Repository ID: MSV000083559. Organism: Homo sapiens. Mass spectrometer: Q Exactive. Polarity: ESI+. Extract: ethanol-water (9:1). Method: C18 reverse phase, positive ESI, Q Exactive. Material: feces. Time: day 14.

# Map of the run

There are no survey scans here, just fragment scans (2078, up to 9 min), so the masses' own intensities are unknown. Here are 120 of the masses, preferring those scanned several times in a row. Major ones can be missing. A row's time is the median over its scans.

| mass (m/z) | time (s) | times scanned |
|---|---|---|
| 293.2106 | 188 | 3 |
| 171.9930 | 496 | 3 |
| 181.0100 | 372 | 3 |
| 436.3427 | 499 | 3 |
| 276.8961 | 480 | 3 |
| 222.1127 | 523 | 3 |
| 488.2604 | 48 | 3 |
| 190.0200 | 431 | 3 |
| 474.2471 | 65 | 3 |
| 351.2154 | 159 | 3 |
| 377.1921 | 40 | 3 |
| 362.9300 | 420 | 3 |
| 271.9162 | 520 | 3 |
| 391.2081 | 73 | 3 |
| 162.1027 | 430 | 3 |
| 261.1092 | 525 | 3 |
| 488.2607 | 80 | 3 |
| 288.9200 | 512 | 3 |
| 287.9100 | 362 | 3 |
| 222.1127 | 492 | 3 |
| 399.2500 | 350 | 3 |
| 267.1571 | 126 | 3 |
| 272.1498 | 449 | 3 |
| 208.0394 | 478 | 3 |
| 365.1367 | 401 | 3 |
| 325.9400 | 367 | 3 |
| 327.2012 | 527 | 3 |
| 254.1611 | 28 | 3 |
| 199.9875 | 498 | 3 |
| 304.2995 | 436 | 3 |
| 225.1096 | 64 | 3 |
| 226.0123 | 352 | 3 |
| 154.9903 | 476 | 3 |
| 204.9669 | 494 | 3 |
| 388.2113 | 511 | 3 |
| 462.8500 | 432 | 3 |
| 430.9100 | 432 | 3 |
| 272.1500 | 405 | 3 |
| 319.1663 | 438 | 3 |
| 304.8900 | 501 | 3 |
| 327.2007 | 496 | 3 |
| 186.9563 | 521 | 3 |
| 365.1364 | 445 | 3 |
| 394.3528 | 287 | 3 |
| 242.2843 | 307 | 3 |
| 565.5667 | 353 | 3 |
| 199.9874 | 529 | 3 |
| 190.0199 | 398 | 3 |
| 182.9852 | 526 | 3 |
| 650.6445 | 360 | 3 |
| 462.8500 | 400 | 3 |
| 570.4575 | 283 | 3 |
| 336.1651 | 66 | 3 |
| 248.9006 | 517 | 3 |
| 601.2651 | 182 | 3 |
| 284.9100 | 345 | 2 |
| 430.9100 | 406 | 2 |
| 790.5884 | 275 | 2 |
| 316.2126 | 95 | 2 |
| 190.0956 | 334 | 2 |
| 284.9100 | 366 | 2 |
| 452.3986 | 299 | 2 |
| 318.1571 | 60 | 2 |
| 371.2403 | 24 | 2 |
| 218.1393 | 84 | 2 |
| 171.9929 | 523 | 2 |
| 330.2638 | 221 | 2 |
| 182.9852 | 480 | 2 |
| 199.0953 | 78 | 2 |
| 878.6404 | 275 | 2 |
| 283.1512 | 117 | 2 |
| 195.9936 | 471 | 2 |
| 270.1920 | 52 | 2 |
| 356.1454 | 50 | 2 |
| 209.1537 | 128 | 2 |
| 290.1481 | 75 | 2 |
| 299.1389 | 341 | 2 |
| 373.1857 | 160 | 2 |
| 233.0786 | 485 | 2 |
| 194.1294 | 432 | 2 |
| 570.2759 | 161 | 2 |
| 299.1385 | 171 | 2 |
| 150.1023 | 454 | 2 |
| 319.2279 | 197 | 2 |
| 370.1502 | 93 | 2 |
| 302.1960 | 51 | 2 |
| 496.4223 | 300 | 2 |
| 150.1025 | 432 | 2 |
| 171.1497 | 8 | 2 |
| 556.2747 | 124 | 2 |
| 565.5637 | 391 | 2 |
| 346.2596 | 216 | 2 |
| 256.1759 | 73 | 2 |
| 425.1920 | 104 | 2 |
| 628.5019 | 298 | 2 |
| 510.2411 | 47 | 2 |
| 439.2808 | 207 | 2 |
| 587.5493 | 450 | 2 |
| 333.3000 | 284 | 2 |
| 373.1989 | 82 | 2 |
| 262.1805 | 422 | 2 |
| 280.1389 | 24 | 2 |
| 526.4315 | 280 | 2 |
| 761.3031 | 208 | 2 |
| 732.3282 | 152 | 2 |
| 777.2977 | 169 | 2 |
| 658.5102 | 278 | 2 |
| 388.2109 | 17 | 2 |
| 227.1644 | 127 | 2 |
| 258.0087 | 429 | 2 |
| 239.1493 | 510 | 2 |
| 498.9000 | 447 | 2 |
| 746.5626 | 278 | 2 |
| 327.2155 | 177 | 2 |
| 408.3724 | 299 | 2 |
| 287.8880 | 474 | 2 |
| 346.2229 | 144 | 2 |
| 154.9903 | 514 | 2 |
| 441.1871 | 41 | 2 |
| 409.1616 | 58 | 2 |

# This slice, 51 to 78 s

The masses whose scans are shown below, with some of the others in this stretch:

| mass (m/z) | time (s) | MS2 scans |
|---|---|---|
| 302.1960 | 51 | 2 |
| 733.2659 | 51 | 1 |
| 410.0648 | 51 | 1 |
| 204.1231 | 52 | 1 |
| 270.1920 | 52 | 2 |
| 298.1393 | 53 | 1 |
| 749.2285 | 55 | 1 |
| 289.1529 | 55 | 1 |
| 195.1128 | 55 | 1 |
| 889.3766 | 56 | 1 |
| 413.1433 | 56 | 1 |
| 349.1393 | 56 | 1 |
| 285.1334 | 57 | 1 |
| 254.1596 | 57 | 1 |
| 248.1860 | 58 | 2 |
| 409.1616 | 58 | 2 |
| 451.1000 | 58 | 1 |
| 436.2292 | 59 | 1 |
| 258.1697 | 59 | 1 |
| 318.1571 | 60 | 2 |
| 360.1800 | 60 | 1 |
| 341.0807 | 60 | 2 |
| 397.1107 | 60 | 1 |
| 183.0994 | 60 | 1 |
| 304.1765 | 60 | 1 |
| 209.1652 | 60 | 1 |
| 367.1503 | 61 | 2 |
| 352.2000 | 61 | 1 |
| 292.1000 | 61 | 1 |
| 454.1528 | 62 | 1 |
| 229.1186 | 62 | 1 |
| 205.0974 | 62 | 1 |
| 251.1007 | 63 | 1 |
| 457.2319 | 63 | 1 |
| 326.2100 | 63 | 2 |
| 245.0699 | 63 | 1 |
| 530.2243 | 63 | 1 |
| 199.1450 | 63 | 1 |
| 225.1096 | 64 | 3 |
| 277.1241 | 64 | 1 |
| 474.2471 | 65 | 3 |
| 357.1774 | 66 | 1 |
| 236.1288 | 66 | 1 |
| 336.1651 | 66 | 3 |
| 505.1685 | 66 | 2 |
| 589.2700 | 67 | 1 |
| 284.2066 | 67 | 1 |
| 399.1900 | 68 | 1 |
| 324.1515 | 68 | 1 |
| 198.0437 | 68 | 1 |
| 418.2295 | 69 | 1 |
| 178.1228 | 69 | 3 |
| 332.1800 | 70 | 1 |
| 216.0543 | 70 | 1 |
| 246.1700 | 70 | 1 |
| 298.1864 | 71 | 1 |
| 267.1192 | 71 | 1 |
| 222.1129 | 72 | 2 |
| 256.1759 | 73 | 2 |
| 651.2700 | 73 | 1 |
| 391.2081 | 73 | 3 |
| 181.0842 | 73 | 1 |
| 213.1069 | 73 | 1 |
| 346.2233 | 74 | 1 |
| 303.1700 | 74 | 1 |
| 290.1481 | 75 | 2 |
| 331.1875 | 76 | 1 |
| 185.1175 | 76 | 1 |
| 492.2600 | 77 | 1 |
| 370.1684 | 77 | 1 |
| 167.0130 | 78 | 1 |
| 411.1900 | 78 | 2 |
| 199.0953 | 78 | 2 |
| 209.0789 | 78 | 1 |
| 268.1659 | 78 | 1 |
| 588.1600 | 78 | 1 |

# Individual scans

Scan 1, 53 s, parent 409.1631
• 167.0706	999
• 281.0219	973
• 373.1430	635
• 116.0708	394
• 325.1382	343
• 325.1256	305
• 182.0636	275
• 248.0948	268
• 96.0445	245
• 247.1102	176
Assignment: Ion formula probably C19H25N2O8+. A better scan would help confirm this.

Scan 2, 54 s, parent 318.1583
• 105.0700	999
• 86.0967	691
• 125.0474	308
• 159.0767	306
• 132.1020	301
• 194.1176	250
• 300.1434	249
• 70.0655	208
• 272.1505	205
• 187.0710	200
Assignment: Small ions: 105.0700 C8H9+, 86.0967 C5H12N+, 70.0655 C4H8N+. Often a marker: 86.0967 (leucine or isoleucine immonium), 70.0655 (proline immonium); isomers are possible.

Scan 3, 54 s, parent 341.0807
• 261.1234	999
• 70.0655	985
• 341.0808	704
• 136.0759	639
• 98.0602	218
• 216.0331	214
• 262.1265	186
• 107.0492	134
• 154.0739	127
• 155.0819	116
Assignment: Peaks explained: 261.1234 C14H17N2O3+, 70.0655 C4H8N+. Likely cyclo(Pro-sTyr), O=C1NC(Cc2ccc(OS(=O)(=O)O)cc2)C(=O)N2CCCC12 or a close isomer (C14H16N2O6S, [M+H]+). Confidence 0.74.

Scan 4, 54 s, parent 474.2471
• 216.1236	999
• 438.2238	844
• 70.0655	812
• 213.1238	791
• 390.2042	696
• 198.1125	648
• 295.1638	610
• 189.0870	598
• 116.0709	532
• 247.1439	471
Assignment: Small ions: 116.0709 C5H10NO2+, 70.0655 C4H8N+. Often a marker: 70.0655 (proline immonium); isomers are possible.

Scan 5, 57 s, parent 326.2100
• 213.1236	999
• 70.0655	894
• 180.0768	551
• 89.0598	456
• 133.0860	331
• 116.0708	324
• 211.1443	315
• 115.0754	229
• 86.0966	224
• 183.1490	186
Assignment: Assigned product ions: 213.1236 C10H17N2O3+, 180.0768 C8H10N3O2+, 116.0708 C5H10NO2+, 70.0655 C4H8N+. C16H28N3O4+; most likely C16H27N3O4 as [M+H]+. No structure assigned. Confidence 0.72.
Chance of each structure for C16H27N3O4 [M+H]+:
- Ile-Pro-Pro, CCC(C)C(N)C(=O)N1CCCC1C(=O)N1CCCC1C(=O)O 18%
- Leu-Pro-Pro, CC(C)CC(N)C(=O)N1CCCC1C(=O)N1CCCC1C(=O)O 11%
- none of these 71%

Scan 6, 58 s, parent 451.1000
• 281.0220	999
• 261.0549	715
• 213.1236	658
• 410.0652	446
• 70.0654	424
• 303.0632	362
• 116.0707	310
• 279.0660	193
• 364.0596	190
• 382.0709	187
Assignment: Small ions: 116.0707 C5H10NO2+, 70.0654 C4H8N+. Often a marker: 70.0654 (proline immonium); isomers are possible.

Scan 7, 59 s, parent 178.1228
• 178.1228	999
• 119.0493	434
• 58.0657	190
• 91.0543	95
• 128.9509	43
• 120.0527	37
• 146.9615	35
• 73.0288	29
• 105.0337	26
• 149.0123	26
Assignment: C11H16NO+; most likely C11H16NO as [M]+. No structure assigned. Confidence 0.84.
Chance of each structure for C11H16NO [M]+:
- trimethyl(phenacyl)azanium, C[N+](C)(C)CC(=O)c1ccccc1 52%
- none of these 48%

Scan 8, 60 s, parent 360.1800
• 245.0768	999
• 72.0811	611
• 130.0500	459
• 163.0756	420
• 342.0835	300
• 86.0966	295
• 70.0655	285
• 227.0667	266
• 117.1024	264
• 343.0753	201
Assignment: Ion formula probably C20H26NO5+. A better scan would help confirm this. Some main peaks are unassigned, so the spectrum may be mixed.

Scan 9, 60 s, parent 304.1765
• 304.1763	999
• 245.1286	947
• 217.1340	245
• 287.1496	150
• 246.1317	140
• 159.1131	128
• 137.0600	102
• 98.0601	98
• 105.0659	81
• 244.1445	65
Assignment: Assigned product ions: 287.1496 C15H19N4O2+, 245.1286 C14H17N2O2+, 217.1340 C13H17N2O+, 159.1131 C7H15N2O2+. Likely N=C(N)NCCCC1NC(=O)C(Cc2ccccc2)NC1=O or a close isomer (C15H21N5O2, [M+H]+). Confidence 0.74. Likely class: Carboxylic acids and derivatives.

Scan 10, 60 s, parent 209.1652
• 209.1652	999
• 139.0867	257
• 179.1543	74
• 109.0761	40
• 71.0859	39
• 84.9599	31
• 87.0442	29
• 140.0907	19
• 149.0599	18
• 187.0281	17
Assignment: Fragments: 179.1543 C11H19N2+, 139.0867 C7H11N2O+, 109.0761 C6H9N2+, 71.0859 C5H11+. C12H21N2O+; most likely C12H20N2O as [M+H]+. No structure assigned. Confidence 0.73.

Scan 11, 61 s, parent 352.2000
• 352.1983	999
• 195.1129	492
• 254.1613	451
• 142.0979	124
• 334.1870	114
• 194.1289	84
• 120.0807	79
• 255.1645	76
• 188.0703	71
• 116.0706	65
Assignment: Small ions: 120.0807 C8H10N+, 116.0706 C5H10NO2+. Often a marker: 120.0807 (phenylalanine immonium); isomers are possible.

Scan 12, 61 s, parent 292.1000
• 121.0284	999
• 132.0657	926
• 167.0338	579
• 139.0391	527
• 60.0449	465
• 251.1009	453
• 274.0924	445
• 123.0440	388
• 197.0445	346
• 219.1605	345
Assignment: Formula candidates: C9H19NNaO8+ 0.80. The first would be C9H19NO8 as [M+Na]+. Assuming C9H19NNaO8+: fragments: 167.0338 C8H7O4+, 139.0391 C7H7O3+, 132.0657 C5H10NO3+, 123.0440 C7H7O2+, 121.0284 C7H5O2+, 60.0449 C2H6NO+.

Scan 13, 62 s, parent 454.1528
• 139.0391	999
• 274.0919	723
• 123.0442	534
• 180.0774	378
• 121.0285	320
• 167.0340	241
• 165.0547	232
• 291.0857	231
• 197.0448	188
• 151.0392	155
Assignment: Unassigned.

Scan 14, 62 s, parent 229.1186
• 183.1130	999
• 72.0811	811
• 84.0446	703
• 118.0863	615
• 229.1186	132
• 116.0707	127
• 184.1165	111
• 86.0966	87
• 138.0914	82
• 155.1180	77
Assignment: Assigned ions: 183.1130 C9H15N2O2+, 72.0811 C4H10N+. Ion formula C10H17N2O4+; adduct and structure open. Confidence 1.00. Likely class: Carboxylic acids and derivatives.

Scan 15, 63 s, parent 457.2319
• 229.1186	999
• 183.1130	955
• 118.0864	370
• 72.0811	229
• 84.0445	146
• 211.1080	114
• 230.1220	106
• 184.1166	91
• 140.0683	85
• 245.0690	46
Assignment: Assigned product ions: 229.1186 C10H17N2O4+, 183.1130 C9H15N2O2+, 118.0864 C5H12NO2+. Ion formula probably C20H33N4O8+. Confidence 0.79. Likely class: Carboxylic acids and derivatives.

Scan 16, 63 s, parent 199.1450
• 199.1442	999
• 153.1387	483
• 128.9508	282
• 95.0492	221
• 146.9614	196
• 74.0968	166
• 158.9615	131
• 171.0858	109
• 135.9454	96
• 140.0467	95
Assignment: Peaks explained: 153.1387 C9H17N2+, 95.0492 C6H7O+, 74.0968 C4H12N+. C10H19N2O2+; most likely C10H18N2O2 as [M+H]+. No structure assigned.

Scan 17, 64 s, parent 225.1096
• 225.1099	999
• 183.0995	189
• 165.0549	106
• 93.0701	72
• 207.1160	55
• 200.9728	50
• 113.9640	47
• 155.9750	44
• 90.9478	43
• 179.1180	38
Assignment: Neutral losses: C2H2O to 183.0995.

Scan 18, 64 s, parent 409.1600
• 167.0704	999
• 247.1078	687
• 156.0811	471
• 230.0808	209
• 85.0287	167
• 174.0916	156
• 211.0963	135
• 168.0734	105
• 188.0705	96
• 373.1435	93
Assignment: Peaks explained: 247.1078 C13H15N2O3+, 167.0704 C9H11O3+. C19H25N2O8+; most likely C19H24N2O8 as [M+H]+. No structure assigned. Confidence 0.92.

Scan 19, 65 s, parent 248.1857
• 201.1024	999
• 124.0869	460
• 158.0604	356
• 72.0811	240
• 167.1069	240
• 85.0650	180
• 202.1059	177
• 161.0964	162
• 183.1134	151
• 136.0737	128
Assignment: Ion formula C12H26NO4+; adduct and structure open. A better scan would help confirm this.

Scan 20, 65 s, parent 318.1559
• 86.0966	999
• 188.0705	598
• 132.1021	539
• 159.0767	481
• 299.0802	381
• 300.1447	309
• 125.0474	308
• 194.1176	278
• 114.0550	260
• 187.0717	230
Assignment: Ion formula probably C14H24NO7+. Another ion of the same compound would help confirm this. Confidence 0.66.

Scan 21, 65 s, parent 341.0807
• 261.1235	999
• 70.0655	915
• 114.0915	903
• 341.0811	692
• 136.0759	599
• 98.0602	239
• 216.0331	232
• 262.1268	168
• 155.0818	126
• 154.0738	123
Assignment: Peaks explained: 261.1235 C14H17N2O3+, 216.0331 C8H10NO4S+, 136.0759 C8H10NO+, 114.0915 C6H12NO+, 98.0602 C5H8NO+, 70.0655 C4H8N+. Likely cyclo(Pro-sTyr), O=C1NC(Cc2ccc(OS(=O)(=O)O)cc2)C(=O)N2CCCC12 or a close isomer (C14H16N2O6S, [M+H]+). Confidence 0.73. Likely class: Carboxylic acids and derivatives.

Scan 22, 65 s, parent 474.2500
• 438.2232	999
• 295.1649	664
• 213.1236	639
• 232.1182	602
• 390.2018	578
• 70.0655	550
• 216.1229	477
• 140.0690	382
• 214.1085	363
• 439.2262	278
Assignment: Small ions: 70.0655 C4H8N+. Often a marker: 70.0655 (proline immonium); isomers are possible.

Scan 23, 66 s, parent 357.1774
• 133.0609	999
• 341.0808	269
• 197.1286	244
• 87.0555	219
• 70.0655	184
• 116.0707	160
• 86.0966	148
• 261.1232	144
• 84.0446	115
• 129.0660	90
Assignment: Fragment formulas: 197.1286 C10H17N2O2+, 133.0609 C4H9N2O3+, 116.0707 C5H10NO2+, 87.0555 C3H7N2O+, 86.0966 C5H12N+, 70.0655 C4H8N+. C15H25N4O6+; most likely C15H24N4O6 as [M+H]+. No structure assigned. Confidence 0.84.
Chance of each structure for C15H24N4O6 [M+H]+:
- CC(C)CC(NC(=O)C1CCC(=O)N1)C(=O)NC(CC(N)=O)C(=O)O (in silico) 6%
- CCC(C)C(NC(=O)C1CCC(=O)N1)C(=O)NC(CC(N)=O)C(=O)O (in silico) 5%
- none of these 89%

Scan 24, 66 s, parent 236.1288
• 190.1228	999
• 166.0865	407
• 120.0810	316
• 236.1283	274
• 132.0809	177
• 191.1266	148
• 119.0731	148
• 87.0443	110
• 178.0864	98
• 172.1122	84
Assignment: Peaks explained: 190.1228 C12H16NO+, 166.0865 C9H12NO2+, 132.0809 C9H10N+, 120.0810 C8H10N+. Level 3: related to the [M+H]+ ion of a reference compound, O=C(O)C(Cc1ccccc1)NCC(O)C(O)CO, with -H2O2 (-34.0055 Da). (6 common, 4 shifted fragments) Formula C13H17NO3, [M+H]+. The link is tentative.

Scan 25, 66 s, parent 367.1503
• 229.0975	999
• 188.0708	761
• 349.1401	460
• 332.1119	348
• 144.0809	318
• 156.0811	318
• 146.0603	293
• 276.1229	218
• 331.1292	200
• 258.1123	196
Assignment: Formula C17H22N2O7, ion [M+H]+. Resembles 1-beta-D-Glucopyranosyl-L-tryptophan (NC(Cc1cn(C2OC(CO)C(O)C(O)C2O)c2ccccc12)C(=O)O) but not peak for peak; possibly an isomer. Belongs to Nucleosides, nucleotides, and analogues / Nucleoside and nucleotide analogues.

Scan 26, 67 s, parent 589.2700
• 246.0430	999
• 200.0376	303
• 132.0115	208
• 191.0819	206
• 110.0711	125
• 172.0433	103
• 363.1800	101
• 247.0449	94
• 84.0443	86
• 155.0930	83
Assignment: Small ions: 110.0711 C5H8N3+, 84.0443 C4H6NO+.

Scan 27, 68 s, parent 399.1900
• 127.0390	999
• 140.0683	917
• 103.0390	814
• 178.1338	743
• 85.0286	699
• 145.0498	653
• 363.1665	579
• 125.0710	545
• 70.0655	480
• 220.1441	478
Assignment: Small ions: 103.0390 C4H7O3+, 85.0286 C4H5O2+, 70.0655 C4H8N+. Often a marker: 70.0655 (proline immonium); isomers are possible.

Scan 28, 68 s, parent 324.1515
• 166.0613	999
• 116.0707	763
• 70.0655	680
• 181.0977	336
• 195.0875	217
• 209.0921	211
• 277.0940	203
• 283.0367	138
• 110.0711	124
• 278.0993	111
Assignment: Small ions: 116.0707 C5H10NO2+, 110.0711 C5H8N3+, 70.0655 C4H8N+. Often a marker: 70.0655 (proline immonium); isomers are possible.

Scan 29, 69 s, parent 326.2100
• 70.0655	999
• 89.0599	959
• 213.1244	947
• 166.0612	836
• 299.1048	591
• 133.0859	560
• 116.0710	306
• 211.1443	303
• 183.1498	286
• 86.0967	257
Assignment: Fragments: 213.1244 C10H17N2O3+, 166.0612 C7H8N3O2+, 70.0655 C4H8N+. C16H28N3O4+; most likely C16H27N3O4 as [M+H]+. No structure assigned. Confidence 0.70.
Chance of each structure for C16H27N3O4 [M+H]+:
- Ile-Pro-Pro, CCC(C)C(N)C(=O)N1CCCC1C(=O)N1CCCC1C(=O)O 17%
- Leu-Pro-Pro, CC(C)CC(N)C(=O)N1CCCC1C(=O)N1CCCC1C(=O)O 11%
- none of these 72%

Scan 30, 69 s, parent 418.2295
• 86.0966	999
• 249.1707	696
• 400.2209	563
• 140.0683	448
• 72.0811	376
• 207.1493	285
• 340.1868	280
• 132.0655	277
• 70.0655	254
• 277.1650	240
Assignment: Ion formula probably C16H36NO11+. Another ion of the same compound would help confirm this. Confidence 0.53.

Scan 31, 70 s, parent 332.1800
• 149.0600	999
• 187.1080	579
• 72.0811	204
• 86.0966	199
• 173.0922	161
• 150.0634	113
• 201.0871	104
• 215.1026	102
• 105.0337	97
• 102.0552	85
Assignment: Small ions: 102.0552 C4H8NO2+, 86.0966 C5H12N+, 72.0811 C4H10N+. Often a marker: 86.0966 (leucine or isoleucine immonium); isomers are possible.

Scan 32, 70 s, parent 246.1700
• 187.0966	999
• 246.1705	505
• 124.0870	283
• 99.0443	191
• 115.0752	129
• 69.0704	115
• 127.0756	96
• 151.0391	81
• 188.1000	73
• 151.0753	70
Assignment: Peaks explained: 187.0966 C9H15O4+, 115.0752 C6H11O2+, 99.0443 C5H7O2+. C12H24NO4+; most likely C12H24NO4 as [M]+. No structure assigned. Confidence 0.73.
Chance of each structure for C12H24NO4 [M]+:
- 2-(6-carboxyhexanoyloxy)ethyl-trimethylazanium, C[N+](C)(C)CCOC(=O)CCCCCC(=O)O (in silico) 12%
- none of these 88%

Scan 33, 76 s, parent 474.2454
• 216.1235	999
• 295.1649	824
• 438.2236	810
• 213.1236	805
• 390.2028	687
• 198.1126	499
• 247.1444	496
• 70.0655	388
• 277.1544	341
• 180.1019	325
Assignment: Assigned product ions: 438.2236 C21H32N3O7+, 295.1649 C15H23N2O4+, 216.1235 C10H18NO4+. C21H36N3O9+; most likely C21H35N3O9 as [M+H]+. No structure assigned. Confidence 0.94.
Chance of each structure for C21H35N3O9 [M+H]+:
- CC(C)C(NCC(=O)C(O)C(O)C(O)CO)C(=O)N1CCCC1C(=O)N1CCCC1C(=O)O (in silico) 21%
- none of these 79%

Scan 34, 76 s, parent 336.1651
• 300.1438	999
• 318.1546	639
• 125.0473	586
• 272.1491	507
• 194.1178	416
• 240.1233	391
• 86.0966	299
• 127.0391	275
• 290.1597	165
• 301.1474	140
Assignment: Assigned ions: 318.1546 C14H24NO7+, 300.1438 C14H22NO6+, 272.1491 C13H22NO5+. C14H26NO8+; most likely C14H25NO8 as [M+H]+. No structure assigned. Confidence 0.99. Likely class: Carboxylic acids and derivatives.

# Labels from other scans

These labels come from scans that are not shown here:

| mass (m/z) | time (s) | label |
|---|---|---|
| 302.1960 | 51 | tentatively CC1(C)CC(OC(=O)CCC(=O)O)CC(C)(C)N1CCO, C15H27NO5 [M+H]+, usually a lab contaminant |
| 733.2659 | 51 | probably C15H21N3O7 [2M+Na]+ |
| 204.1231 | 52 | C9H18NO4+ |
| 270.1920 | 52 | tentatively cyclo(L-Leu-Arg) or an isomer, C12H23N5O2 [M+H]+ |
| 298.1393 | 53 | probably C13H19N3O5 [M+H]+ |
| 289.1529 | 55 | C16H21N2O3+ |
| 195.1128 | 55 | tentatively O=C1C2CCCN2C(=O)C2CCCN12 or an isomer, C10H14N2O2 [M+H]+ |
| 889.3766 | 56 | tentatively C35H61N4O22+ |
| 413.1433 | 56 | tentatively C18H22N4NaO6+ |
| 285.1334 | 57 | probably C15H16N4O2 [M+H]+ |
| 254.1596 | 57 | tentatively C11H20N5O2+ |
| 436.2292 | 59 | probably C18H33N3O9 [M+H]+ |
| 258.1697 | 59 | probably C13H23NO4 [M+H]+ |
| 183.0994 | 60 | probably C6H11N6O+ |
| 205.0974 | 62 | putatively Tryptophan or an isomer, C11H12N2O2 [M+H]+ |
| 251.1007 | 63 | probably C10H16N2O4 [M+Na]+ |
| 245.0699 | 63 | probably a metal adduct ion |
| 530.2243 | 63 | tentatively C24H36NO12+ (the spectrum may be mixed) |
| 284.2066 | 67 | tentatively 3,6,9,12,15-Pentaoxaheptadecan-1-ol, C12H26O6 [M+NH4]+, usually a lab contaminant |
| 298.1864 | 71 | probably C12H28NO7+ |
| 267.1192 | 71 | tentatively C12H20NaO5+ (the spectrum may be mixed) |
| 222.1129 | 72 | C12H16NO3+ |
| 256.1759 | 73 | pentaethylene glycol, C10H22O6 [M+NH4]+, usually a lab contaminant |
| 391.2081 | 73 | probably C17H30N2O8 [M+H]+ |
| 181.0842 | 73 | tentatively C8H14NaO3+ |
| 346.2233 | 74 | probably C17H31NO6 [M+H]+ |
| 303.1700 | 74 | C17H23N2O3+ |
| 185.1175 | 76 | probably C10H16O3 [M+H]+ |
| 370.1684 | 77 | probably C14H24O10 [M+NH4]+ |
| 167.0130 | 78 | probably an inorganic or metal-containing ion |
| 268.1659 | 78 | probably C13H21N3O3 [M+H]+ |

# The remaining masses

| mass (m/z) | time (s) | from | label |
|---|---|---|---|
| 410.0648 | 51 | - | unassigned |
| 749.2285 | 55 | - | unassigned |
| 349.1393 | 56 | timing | probably [M+H-H2O]+ of the molecule that gives 367.1503 (tentatively 1-beta-D-Glucopyranosyl-L-tryptophan or an isomer) |
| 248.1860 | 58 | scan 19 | probably C12H26NO4+ |
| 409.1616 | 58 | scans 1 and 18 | probably C19H24N2O8 [M+H]+ |
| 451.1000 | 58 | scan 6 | unassigned |
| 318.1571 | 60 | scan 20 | tentatively C14H24NO7+ |
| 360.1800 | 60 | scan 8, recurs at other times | tentatively C20H26NO5+ (the spectrum may be mixed) (perhaps background, or a peak's tail) |
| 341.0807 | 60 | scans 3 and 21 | likely cyclo(Pro-sTyr) or an isomer, C14H16N2O6S [M+H]+ |
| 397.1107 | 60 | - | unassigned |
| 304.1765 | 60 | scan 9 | likely N=C(N)NCCCC1NC(=O)C(Cc2ccccc2)NC1=O or an isomer, C15H21N5O2 [M+H]+ |
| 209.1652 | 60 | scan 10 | probably C12H20N2O [M+H]+ |
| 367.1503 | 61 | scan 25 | tentatively 1-beta-D-Glucopyranosyl-L-tryptophan or an isomer, C17H22N2O7 [M+H]+ |
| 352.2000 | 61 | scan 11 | unassigned |
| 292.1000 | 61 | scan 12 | unassigned |
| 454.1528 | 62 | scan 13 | unassigned |
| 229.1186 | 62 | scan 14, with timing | probably [M+H]+ of the molecule that gives 251.1007 (C10H16N2O4) |
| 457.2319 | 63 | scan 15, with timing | probably [2M+H]+ of the molecule that gives 251.1007 (C10H16N2O4) |
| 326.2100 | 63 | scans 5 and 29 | probably C16H27N3O4 [M+H]+ |
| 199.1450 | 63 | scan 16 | probably C10H18N2O2 [M+H]+ |
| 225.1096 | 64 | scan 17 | unassigned |
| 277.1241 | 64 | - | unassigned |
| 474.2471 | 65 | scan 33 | probably C21H35N3O9 [M+H]+ |
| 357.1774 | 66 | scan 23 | probably C15H24N4O6 [M+H]+ |
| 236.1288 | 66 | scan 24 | probably C13H17NO3 [M+H]+ |
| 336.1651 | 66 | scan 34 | probably C14H25NO8 [M+H]+ |
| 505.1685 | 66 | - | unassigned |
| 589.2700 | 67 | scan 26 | unassigned |
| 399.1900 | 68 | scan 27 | unassigned |
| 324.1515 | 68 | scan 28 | unassigned |
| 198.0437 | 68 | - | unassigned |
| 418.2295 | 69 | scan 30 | tentatively C16H36NO11+ |
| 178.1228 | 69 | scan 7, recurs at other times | probably C11H16NO [M]+ (perhaps background, or a peak's tail) |
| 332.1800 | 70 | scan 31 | unassigned |
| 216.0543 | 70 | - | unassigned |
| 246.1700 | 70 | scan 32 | probably C12H24NO4 [M]+ |
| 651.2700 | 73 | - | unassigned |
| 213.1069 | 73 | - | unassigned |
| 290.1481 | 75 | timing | probably [M+Na]+ of the molecule that gives 268.1659 (C13H21N3O3) |
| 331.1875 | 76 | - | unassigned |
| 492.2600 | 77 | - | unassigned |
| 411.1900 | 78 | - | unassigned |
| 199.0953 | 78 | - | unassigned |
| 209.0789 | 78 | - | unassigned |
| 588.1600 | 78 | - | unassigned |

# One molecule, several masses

- At 61 s, 2 masses probably come from one molecule, tentatively 1-beta-D-Glucopyranosyl-L-tryptophan or an isomer (C17H22N2O7): 367.1503 [M+H]+ and 349.1393 [M+H-H2O]+.
- At 63 s, 3 masses probably come from one molecule, C10H16N2O4: 251.1007 [M+Na]+, 229.1186 [M+H]+ and 457.2319 [2M+H]+.
- At 78 s, 2 masses probably come from one molecule, C13H21N3O3: 268.1659 [M+H]+ and 290.1481 [M+Na]+.